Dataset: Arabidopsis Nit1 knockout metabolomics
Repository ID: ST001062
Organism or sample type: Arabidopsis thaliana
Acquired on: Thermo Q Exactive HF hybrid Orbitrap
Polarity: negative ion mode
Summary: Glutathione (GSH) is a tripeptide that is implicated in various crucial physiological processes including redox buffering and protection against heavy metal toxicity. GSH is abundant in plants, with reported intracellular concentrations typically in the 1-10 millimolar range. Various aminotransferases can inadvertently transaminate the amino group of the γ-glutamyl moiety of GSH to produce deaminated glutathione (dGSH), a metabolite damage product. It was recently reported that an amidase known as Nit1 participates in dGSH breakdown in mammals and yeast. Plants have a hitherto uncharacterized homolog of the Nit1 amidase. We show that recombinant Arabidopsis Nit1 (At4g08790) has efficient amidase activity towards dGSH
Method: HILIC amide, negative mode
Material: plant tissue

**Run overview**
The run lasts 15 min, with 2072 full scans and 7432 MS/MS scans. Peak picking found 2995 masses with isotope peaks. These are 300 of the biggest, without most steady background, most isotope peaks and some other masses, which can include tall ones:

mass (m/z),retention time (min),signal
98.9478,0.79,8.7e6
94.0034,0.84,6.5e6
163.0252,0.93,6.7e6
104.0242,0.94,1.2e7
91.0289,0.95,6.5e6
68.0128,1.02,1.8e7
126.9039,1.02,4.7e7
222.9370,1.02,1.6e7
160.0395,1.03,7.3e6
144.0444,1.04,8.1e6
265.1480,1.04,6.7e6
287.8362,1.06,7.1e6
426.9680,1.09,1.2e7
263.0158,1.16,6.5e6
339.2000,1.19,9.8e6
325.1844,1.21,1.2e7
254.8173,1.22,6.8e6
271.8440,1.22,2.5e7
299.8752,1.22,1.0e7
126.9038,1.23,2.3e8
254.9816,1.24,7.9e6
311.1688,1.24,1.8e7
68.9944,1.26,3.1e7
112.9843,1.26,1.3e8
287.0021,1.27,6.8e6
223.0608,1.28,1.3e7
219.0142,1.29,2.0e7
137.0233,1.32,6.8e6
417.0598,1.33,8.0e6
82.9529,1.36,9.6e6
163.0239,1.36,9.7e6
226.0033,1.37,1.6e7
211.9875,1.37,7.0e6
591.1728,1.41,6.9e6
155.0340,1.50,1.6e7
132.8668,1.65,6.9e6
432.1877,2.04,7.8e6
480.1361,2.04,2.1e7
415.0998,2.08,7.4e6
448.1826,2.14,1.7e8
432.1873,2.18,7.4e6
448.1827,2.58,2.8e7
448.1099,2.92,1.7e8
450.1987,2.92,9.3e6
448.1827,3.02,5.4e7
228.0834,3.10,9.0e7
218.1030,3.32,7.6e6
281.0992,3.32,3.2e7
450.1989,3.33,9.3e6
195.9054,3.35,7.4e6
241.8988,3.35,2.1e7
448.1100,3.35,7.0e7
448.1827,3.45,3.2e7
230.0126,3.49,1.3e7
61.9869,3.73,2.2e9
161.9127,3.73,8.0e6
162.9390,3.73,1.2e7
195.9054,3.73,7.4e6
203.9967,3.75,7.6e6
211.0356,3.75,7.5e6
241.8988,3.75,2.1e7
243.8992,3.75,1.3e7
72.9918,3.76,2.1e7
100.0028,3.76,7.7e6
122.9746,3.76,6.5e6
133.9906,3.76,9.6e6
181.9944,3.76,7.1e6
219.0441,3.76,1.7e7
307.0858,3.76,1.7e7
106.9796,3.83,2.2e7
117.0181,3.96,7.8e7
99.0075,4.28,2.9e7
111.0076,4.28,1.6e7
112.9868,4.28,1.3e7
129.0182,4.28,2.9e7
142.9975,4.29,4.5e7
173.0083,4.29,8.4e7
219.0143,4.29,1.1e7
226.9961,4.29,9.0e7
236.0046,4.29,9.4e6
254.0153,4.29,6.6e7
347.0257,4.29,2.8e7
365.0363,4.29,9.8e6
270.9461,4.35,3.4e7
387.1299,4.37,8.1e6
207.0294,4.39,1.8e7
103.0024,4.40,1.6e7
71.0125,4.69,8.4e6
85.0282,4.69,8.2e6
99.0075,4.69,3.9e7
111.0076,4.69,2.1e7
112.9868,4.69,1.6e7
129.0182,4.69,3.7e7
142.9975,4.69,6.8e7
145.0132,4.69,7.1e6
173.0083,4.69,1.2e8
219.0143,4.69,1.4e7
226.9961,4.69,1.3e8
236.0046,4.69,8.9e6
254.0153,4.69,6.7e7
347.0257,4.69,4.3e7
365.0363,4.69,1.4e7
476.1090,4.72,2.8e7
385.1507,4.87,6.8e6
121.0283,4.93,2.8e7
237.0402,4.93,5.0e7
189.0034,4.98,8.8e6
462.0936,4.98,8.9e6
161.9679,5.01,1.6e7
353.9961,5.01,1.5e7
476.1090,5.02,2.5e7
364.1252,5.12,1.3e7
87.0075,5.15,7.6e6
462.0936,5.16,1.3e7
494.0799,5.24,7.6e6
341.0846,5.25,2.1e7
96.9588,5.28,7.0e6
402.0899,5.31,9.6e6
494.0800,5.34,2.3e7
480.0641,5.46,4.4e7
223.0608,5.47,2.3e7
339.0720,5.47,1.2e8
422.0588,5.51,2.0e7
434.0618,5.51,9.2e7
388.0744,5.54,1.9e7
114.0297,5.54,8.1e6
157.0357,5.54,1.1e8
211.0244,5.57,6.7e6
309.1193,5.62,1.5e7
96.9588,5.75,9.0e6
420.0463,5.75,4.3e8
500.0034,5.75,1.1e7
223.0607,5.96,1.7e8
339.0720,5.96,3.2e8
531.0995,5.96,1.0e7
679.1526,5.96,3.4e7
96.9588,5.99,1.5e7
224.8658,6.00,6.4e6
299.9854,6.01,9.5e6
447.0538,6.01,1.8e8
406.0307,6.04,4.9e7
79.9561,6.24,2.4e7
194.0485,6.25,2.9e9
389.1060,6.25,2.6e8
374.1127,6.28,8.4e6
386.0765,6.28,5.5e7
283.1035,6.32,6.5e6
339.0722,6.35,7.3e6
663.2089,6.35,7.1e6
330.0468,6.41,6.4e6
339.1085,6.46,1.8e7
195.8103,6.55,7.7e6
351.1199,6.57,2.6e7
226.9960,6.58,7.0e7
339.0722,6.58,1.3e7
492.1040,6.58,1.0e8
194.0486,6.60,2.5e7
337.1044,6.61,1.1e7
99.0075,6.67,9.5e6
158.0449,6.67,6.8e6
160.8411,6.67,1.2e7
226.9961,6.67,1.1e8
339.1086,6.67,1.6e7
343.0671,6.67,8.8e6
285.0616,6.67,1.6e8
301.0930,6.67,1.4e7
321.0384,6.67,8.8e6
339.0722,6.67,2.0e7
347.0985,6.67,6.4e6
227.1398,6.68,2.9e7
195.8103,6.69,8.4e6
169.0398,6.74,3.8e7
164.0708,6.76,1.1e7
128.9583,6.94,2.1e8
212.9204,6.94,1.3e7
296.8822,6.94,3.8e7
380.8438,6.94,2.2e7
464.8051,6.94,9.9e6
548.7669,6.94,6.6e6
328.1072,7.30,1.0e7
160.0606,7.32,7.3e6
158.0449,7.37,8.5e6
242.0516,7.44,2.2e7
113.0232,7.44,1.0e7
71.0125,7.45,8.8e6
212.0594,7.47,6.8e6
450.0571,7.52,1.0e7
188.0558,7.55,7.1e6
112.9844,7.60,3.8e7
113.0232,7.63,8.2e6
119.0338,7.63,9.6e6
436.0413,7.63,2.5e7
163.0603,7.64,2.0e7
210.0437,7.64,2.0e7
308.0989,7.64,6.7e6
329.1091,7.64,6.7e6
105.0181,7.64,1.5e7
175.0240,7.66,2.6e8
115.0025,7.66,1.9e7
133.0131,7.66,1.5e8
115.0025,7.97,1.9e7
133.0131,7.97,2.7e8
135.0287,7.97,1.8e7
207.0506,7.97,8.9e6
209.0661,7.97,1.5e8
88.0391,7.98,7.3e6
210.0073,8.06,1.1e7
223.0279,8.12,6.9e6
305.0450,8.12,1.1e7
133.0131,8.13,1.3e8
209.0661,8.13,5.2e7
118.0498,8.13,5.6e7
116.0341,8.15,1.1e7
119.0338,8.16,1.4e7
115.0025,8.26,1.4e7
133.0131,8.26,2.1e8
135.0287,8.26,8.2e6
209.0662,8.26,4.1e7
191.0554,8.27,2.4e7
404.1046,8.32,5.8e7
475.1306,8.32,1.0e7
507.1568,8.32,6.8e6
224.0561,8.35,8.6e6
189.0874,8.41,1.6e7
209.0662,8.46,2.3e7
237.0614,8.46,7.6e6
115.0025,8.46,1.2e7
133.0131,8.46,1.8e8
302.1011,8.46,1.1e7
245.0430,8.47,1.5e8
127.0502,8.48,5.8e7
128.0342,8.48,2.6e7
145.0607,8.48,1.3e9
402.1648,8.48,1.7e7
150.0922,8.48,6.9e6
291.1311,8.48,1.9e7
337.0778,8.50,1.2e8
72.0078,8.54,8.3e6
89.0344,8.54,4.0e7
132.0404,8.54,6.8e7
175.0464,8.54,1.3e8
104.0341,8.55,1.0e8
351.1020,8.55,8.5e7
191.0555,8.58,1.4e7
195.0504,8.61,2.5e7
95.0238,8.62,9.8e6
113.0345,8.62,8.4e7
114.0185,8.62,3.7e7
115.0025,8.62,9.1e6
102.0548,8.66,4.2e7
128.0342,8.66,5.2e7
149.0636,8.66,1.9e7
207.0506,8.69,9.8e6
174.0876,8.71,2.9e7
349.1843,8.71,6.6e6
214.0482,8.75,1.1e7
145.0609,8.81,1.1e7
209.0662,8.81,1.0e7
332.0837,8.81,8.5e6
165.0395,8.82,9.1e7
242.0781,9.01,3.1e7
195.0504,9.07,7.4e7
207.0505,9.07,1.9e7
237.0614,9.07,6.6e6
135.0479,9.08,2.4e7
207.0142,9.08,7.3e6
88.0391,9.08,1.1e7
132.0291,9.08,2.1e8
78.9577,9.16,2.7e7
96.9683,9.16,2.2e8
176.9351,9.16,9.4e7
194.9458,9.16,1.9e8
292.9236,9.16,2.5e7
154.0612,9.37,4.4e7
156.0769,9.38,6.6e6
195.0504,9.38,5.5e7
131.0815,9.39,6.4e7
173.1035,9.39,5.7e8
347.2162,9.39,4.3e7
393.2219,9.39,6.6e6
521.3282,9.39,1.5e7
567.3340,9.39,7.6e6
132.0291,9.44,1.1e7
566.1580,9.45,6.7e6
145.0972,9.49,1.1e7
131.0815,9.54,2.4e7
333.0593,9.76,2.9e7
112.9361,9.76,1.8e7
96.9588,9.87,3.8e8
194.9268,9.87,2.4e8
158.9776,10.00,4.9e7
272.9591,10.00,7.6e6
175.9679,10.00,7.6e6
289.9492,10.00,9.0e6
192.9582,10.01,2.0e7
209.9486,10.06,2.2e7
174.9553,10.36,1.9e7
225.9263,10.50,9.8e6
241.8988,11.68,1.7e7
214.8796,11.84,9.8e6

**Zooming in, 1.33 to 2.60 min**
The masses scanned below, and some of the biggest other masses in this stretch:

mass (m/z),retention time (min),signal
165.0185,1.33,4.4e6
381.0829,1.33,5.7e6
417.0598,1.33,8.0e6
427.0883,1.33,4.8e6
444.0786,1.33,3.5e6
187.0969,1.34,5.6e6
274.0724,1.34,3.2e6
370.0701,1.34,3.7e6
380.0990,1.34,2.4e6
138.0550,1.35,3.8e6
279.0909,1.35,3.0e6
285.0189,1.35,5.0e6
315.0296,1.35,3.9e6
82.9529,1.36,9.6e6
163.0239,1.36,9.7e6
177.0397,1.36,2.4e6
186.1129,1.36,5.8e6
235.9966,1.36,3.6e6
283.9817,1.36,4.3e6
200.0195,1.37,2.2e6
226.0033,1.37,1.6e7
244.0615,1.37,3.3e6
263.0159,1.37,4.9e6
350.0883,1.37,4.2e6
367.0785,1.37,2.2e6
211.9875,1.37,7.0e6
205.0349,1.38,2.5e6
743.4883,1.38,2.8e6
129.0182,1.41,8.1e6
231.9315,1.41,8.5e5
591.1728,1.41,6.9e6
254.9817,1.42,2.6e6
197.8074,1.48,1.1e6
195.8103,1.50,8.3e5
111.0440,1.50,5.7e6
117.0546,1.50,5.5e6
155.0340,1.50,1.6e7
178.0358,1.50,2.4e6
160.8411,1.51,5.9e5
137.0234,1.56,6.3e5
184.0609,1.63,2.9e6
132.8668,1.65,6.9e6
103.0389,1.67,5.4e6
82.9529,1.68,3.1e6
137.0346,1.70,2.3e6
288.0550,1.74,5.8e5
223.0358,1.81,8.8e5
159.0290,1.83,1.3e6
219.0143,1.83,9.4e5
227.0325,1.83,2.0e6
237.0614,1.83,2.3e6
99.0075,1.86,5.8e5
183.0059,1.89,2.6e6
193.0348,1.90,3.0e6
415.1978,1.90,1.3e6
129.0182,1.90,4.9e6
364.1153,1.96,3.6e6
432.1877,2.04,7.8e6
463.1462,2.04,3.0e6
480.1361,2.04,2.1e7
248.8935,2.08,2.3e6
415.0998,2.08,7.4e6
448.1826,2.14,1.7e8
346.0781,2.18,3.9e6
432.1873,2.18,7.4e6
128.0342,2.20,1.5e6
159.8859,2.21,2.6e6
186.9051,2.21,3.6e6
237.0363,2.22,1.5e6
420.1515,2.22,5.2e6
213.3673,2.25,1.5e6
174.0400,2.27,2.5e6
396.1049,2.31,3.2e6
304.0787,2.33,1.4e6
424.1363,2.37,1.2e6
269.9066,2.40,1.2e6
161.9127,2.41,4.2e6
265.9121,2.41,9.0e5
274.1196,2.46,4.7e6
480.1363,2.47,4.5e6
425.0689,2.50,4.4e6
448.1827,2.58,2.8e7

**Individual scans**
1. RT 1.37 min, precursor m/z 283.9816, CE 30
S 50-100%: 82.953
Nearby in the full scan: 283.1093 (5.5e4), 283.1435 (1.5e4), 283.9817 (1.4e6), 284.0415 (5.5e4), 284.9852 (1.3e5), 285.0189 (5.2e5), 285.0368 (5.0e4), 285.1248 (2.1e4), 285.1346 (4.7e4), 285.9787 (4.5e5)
Reads as inorganic or metal-containing ion. A better scan would help confirm this.

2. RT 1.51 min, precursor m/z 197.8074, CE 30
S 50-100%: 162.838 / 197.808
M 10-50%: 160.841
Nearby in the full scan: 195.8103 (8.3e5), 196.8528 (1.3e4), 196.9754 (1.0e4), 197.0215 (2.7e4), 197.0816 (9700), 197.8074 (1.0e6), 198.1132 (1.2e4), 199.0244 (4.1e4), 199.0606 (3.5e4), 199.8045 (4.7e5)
Reads as inorganic or metal-containing ion. A better scan would help confirm this.

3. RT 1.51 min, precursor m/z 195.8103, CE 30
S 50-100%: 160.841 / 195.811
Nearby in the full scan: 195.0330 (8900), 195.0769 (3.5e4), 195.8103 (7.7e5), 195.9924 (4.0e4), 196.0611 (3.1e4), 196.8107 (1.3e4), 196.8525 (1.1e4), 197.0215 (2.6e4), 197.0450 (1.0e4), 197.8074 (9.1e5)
Reads as inorganic or metal-containing ion. A better scan would help confirm this.

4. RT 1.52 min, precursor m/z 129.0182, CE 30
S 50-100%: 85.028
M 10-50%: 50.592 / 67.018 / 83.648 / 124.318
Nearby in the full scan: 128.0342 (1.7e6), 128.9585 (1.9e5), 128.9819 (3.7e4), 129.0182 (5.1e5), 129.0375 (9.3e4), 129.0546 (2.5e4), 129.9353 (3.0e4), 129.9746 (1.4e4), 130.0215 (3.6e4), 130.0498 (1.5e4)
Ion formula probably C5H5O4-. A better scan would help confirm this.
Peak formulas, by exact mass:
m/z 85.028 C4H5O2- (loss of CO2)
m/z 67.018 C4H3O- (loss of CH2O3)

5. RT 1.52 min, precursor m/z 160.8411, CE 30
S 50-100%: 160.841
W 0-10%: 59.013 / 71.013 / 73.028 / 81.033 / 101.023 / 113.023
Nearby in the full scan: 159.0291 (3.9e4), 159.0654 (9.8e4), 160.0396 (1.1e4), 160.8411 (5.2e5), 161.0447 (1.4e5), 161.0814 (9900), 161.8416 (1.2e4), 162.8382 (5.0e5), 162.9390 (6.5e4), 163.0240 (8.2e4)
No annotation.

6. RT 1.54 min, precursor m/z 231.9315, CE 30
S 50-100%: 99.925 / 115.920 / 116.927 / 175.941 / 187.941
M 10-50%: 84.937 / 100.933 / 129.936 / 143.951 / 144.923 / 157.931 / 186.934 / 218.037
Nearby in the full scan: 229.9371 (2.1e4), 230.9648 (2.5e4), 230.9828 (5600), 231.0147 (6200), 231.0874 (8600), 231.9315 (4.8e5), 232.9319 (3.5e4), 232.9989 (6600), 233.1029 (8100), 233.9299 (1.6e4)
Reads as inorganic or metal-containing ion.

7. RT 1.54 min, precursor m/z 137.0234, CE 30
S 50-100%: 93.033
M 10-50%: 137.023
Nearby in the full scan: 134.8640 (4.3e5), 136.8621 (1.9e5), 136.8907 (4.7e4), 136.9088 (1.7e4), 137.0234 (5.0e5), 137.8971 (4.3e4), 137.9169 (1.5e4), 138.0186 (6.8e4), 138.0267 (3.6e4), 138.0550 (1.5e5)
C7H5O3-; most likely C7H6O3 as [M-H]-. No structure assigned. A better scan would help confirm this.
Peak formulas, by exact mass:
m/z 137.023 C7H5O3- (precursor)
m/z 93.033 C6H5O- (loss of CO2)
Ranked candidates for C7H6O3 [M-H]-:
Salicylic acid, O=C(O)c1ccccc1O, p=23%
4-Hydroxybenzoic acid, O=C(O)c1ccc(O)cc1, p=12%
O=C(O)C1=CC(=CO)C=C1, p=7%
3-hydroxybenzoic acid, O=C(O)c1cccc(O)c1, p=7%
something else, p=51%

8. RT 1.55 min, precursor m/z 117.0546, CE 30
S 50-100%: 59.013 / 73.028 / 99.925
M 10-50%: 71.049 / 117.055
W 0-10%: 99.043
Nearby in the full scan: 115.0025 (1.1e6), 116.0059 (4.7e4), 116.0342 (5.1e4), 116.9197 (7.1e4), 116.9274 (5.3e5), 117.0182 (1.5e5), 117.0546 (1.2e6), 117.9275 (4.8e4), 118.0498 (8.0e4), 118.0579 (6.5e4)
The ion is C5H9O3-.
Peak formulas, by exact mass:
m/z 117.055 C5H9O3- (precursor)
m/z 99.043 C5H7O2- (loss of H2O)
m/z 73.028 C3H5O2- (loss of C2H4O)
m/z 71.049 C4H7O- (loss of CH2O2)
m/z 59.013 C2H3O2- (loss of C3H6O)

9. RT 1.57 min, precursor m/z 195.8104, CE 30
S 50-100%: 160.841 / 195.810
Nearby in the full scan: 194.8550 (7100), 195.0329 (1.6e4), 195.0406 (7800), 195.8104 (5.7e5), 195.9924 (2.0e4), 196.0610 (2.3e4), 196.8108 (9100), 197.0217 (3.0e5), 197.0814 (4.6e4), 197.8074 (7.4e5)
Reads as inorganic or metal-containing ion.

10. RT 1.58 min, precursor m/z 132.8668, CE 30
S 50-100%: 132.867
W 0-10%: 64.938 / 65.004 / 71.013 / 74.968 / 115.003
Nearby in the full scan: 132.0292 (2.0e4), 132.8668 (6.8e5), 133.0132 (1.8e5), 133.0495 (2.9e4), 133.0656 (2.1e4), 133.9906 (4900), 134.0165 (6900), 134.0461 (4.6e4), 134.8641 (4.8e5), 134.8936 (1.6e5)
Not annotated.

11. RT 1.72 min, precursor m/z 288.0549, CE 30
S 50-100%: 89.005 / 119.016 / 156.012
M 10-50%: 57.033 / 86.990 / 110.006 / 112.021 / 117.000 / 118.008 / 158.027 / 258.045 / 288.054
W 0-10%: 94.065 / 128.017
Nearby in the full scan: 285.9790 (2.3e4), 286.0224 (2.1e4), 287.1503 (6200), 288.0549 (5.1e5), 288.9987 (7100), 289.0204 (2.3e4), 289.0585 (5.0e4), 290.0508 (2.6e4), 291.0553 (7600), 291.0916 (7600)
Ranked ion formulas (unconfirmed): C11H14NO6S- 0.65. If right, neutral C11H15NO6S, [M-H]-. Under C11H14NO6S-: assigned ions: 158.027 C6H8NO2S-, 156.012 C6H6NO2S-, 128.017 C5H6NOS-, 119.016 C4H7O2S-, 117.000 C4H5O2S-, 112.021 C5H6NS-, 110.006 C5H4NS-, 94.065 C6H8N-, 89.005 C3H5OS-, 86.990 C3H3OS-, 57.033 C3H5O-. Precursor loses C5H8O4 to 156.012, C6H8O6 to 112.021.

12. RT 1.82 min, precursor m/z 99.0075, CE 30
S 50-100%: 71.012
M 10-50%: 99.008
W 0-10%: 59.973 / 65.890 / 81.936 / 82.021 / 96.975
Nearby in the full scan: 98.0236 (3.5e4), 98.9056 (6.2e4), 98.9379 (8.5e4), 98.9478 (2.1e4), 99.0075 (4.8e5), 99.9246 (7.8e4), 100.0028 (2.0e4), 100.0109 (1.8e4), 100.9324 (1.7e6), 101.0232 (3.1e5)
Precursor loses CO to 71.012. Low-mass fragments fit 71.012 C3H3O2-.

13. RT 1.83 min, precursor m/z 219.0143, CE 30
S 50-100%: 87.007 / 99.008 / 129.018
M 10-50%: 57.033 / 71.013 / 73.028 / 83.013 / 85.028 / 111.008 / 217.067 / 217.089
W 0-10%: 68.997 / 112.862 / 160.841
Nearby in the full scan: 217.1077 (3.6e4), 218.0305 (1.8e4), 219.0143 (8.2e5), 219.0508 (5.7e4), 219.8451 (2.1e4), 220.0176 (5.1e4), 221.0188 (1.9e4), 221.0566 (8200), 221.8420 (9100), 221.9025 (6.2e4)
The ion is C7H7O8-.
Peak formulas, by exact mass:
m/z 129.018 C5H5O4- (loss of C2H2O4)
m/z 111.008 C5H3O3-
m/z 99.008 C4H3O3-
m/z 87.007 C3H3O3-
m/z 85.028 C4H5O2-
m/z 83.013 C4H3O2-
m/z 73.028 C3H5O2-
m/z 71.013 C3H3O2-
m/z 68.997 C3HO2-
m/z 57.033 C3H5O-

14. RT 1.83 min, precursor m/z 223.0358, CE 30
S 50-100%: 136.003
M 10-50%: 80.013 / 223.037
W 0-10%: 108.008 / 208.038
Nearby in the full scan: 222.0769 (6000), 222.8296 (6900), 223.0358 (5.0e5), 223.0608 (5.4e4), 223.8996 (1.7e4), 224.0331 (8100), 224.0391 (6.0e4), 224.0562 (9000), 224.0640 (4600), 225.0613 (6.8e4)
Ion formula probably C9H7N2O5-.
Peak formulas, by exact mass:
m/z 80.013 C4H2NO-

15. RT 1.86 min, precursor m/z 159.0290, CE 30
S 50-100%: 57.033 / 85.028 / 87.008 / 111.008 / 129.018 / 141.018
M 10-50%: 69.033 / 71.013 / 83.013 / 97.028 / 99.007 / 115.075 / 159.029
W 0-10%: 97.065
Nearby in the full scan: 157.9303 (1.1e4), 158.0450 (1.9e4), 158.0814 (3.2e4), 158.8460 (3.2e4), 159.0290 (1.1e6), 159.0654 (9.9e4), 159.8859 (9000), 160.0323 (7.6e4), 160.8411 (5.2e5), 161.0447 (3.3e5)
Level 3: related to the [M-H]- ion of Citric acid, O=C(O)CC(O)(CC(=O)O)C(=O)O, with -O2 (-31.9898 Da). So [M-H]- of C6H8O5. Treat the relationship as a lead only.
Peak formulas, by exact mass:
m/z 159.029 C6H7O5- (precursor)
m/z 141.018 C6H5O4- (loss of H2O)
m/z 129.018 C5H5O4- (loss of CH2O)
m/z 111.008 C5H3O3- (loss of CH4O2)
m/z 99.007 C4H3O3- (loss of C2H4O2)
m/z 97.028 C5H5O2- (loss of CH2O3)
m/z 87.008 C3H3O3- (loss of C3H4O2)
m/z 85.028 C4H5O2- (loss of C2H2O3)
m/z 69.033 C4H5O- (loss of C2H2O4)
m/z 57.033 C3H5O-

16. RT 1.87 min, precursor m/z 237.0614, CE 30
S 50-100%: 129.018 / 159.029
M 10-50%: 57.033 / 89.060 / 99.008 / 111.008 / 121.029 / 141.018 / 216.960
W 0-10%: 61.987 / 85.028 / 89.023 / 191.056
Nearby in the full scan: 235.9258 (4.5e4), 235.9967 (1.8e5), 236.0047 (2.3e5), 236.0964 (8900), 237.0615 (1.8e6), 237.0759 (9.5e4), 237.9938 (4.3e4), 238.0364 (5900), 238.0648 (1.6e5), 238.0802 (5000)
The ion is C8H13O8-.
Peak formulas, by exact mass:
m/z 191.056 C7H11O6- (loss of CH2O2)
m/z 159.029 C6H7O5- (loss of C2H6O3)
m/z 141.018 C6H5O4-
m/z 129.018 C5H5O4-
m/z 121.029 C7H5O2-
m/z 111.008 C5H3O3-
m/z 99.008 C4H3O3-
m/z 89.060 C4H9O2-
m/z 89.023 C3H5O3-
m/z 85.028 C4H5O2-
m/z 57.033 C3H5O-

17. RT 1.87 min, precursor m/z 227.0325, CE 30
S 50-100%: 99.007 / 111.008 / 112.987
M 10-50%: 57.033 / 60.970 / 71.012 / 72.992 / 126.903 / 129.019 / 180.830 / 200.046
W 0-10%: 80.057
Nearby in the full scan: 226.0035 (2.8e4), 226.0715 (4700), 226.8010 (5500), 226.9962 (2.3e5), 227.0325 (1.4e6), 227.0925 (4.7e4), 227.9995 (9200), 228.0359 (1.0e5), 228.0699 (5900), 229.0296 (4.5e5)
C7H12ClO6-; most likely C7H12O6 as [M+Cl]-. No structure assigned. This ion alone may not settle the call.
Peak formulas, by exact mass:
m/z 129.019 C5H5O4-
m/z 112.987 C4HO4-
m/z 111.008 C5H3O3-
m/z 99.007 C4H3O3-
m/z 72.992 C2HO3-
m/z 71.012 C3H3O2-
m/z 57.033 C3H5O-

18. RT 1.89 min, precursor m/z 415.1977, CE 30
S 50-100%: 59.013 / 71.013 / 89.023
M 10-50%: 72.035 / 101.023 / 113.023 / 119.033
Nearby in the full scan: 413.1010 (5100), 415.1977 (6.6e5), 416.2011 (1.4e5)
The ion is C20H31O9-.
Peak formulas, by exact mass:
m/z 119.033 C4H7O4-
m/z 113.023 C5H5O3-
m/z 101.023 C4H5O3-
m/z 89.023 C3H5O3-
m/z 71.013 C3H3O2-
m/z 59.013 C2H3O2-

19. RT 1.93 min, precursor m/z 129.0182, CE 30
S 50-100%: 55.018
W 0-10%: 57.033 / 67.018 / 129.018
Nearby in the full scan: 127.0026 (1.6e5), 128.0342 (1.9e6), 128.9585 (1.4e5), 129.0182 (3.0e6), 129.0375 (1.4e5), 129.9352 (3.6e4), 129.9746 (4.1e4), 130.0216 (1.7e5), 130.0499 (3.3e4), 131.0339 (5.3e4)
The ion is C5H5O4-.
Peak formulas, by exact mass:
m/z 129.018 C5H5O4- (precursor)
m/z 67.018 C4H3O- (loss of CH2O3)
m/z 57.033 C3H5O- (loss of C2O3)
m/z 55.018 C3H3O- (loss of C2H2O3)

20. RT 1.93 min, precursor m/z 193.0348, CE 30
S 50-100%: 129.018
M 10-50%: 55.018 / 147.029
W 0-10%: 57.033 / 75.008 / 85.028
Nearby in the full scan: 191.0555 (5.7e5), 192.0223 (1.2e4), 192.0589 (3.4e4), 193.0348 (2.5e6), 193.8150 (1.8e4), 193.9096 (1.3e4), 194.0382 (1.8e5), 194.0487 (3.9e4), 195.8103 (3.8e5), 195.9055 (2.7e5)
The ion is C6H9O7-.
Peak formulas, by exact mass:
m/z 147.029 C5H7O5- (loss of CH2O2)
m/z 129.018 C5H5O4- (loss of CH2O2 + H2O)
m/z 85.028 C4H5O2-
m/z 75.008 C2H3O3-
m/z 57.033 C3H5O-
m/z 55.018 C3H3O-

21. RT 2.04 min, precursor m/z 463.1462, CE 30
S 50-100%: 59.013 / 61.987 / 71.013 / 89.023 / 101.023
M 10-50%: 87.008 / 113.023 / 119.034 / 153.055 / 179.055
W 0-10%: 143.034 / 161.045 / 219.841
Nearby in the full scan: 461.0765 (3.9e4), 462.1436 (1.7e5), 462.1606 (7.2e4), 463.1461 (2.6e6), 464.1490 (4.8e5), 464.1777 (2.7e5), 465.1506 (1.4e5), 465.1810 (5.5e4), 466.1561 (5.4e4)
The ion is C19H27O13-.
Peak formulas, by exact mass:
m/z 179.055 C6H11O6-
m/z 161.045 C6H9O5-
m/z 153.055 C8H9O3-
m/z 143.034 C6H7O4-
m/z 119.034 C4H7O4-
m/z 113.023 C5H5O3-
m/z 101.023 C4H5O3-
m/z 89.023 C3H5O3-
m/z 87.008 C3H3O3-
m/z 71.013 C3H3O2-
m/z 59.013 C2H3O2-

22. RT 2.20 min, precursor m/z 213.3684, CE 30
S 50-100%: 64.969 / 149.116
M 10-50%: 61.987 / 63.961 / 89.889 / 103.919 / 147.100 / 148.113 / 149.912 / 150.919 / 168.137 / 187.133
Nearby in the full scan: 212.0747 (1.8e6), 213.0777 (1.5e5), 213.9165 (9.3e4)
Reads as inorganic or metal-containing ion. A better scan would help confirm this.

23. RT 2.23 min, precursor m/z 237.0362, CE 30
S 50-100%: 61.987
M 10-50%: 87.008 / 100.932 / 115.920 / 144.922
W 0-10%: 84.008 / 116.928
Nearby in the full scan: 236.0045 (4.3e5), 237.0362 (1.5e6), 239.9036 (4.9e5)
The ion is C6H9N2O8-. Class: Organooxygen compounds.
Peak formulas, by exact mass:
m/z 87.008 C3H3O3-
m/z 84.008 C3H2NO2-

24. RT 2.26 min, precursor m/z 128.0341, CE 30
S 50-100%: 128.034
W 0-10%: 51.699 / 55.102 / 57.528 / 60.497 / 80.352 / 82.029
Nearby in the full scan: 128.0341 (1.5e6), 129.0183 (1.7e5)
Ion formula probably C5H6NO3-. A better scan would help confirm this.

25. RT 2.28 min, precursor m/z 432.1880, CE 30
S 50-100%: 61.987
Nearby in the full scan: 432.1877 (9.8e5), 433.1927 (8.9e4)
Ion formula probably C19H30NO10-. A better scan would help confirm this.

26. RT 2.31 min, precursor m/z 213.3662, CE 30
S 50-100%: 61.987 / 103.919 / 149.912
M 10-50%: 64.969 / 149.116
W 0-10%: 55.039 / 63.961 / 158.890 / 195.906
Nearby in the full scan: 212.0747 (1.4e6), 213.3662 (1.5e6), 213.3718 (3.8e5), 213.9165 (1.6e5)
Reads as inorganic or metal-containing ion.

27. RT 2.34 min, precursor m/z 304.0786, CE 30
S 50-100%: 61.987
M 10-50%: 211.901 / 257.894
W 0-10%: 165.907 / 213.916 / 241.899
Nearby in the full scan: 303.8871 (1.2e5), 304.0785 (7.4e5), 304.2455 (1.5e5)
Ranked ion formulas (unconfirmed): C10H14N3O8- 0.17.

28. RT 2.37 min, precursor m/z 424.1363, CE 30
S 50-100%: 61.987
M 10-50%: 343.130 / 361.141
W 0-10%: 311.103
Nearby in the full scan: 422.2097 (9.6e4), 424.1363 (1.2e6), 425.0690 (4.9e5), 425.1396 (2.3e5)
Ranked ion formulas (unconfirmed): C15H26N3O9S- 0.08.

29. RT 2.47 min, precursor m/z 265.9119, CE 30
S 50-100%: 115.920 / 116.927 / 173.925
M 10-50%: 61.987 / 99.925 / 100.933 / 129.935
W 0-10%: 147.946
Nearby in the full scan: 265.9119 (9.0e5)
Reads as inorganic or metal-containing ion.

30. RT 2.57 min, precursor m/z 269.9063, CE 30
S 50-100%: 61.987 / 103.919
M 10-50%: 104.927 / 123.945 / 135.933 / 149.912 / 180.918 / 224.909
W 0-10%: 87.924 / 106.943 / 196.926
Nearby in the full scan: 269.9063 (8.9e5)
Reads as inorganic or metal-containing ion.

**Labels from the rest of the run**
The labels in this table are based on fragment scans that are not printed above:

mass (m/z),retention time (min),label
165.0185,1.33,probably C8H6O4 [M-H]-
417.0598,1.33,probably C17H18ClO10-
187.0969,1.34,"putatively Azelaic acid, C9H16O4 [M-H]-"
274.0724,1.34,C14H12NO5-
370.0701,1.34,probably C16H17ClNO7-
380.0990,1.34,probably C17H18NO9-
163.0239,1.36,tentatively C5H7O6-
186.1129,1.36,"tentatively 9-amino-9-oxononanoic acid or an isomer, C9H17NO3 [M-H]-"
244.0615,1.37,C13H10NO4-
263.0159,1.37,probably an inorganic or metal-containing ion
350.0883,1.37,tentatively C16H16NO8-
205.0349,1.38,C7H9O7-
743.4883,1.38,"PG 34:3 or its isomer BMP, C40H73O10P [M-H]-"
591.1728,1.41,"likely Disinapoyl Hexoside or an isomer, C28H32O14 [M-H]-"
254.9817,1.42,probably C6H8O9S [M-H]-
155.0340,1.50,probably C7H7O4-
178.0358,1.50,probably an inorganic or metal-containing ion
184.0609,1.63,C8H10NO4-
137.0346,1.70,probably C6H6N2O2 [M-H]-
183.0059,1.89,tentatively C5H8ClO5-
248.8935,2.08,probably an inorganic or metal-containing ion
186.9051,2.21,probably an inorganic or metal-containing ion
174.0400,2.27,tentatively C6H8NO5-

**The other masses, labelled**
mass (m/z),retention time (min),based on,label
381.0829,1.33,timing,probably [M-H]- of the molecule that gives 417.0598 (C17H18O10)
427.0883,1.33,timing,probably [M+HCOO]- of the molecule that gives 417.0598 (C17H18O10)
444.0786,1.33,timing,probably [M+NO3]- of the molecule that gives 417.0598 (C17H18O10)
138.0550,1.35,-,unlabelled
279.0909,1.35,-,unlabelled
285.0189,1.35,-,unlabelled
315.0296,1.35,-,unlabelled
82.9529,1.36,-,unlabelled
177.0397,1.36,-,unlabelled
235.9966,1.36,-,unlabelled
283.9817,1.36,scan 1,probably an inorganic or metal-containing ion
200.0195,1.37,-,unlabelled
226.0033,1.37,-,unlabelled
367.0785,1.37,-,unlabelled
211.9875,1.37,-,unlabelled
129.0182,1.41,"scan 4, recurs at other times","tentatively C5H5O4- (perhaps background, or a peak's tail)"
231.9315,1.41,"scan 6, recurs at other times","probably an inorganic or metal-containing ion (perhaps background, or a peak's tail)"
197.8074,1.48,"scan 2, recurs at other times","probably an inorganic or metal-containing ion (perhaps background, or a peak's tail)"
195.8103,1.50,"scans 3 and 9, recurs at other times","probably an inorganic or metal-containing ion (perhaps background, or a peak's tail)"
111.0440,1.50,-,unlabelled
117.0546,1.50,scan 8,C5H9O3-
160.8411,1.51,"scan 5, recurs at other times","unlabelled (perhaps background, or a peak's tail)"
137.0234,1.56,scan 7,probably C7H6O3 [M-H]-
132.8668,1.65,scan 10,unlabelled
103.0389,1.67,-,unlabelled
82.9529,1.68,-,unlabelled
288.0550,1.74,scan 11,unlabelled
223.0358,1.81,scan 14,tentatively C9H7N2O5-
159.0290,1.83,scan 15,probably C6H8O5 [M-H]-
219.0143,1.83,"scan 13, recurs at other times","C7H7O8- (perhaps background, or a peak's tail)"
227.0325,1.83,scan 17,probably C7H12O6 [M+Cl]-
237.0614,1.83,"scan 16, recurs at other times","C8H13O8- (perhaps background, or a peak's tail)"
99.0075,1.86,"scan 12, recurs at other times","unlabelled (perhaps background, or a peak's tail)"
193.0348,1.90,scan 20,C6H9O7-
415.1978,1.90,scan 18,C20H31O9-
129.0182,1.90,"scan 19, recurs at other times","C5H5O4- (perhaps background, or a peak's tail)"
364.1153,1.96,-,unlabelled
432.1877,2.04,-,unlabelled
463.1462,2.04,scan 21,C19H27O13-
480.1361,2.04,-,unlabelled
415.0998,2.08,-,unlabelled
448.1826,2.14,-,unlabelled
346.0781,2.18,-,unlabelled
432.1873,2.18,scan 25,tentatively C19H30NO10-
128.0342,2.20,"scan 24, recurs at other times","tentatively C5H6NO3- (perhaps background, or a peak's tail)"
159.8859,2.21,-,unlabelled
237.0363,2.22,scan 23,C6H9N2O8-
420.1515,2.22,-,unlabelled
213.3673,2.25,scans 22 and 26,probably an inorganic or metal-containing ion
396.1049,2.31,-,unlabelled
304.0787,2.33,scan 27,unlabelled
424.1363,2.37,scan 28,unlabelled
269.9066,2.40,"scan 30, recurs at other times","probably an inorganic or metal-containing ion (perhaps background, or a peak's tail)"
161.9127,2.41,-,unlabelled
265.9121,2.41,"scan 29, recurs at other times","probably an inorganic or metal-containing ion (perhaps background, or a peak's tail)"
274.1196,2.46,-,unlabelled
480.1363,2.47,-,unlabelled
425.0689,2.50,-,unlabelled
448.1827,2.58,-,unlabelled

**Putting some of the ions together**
- At 1.33 min, 4 masses probably come from one molecule, C17H18O10: 417.0598 [M+Cl]-, 381.0829 [M-H]-, 427.0883 [M+HCOO]- and 444.0786 [M+NO3]-.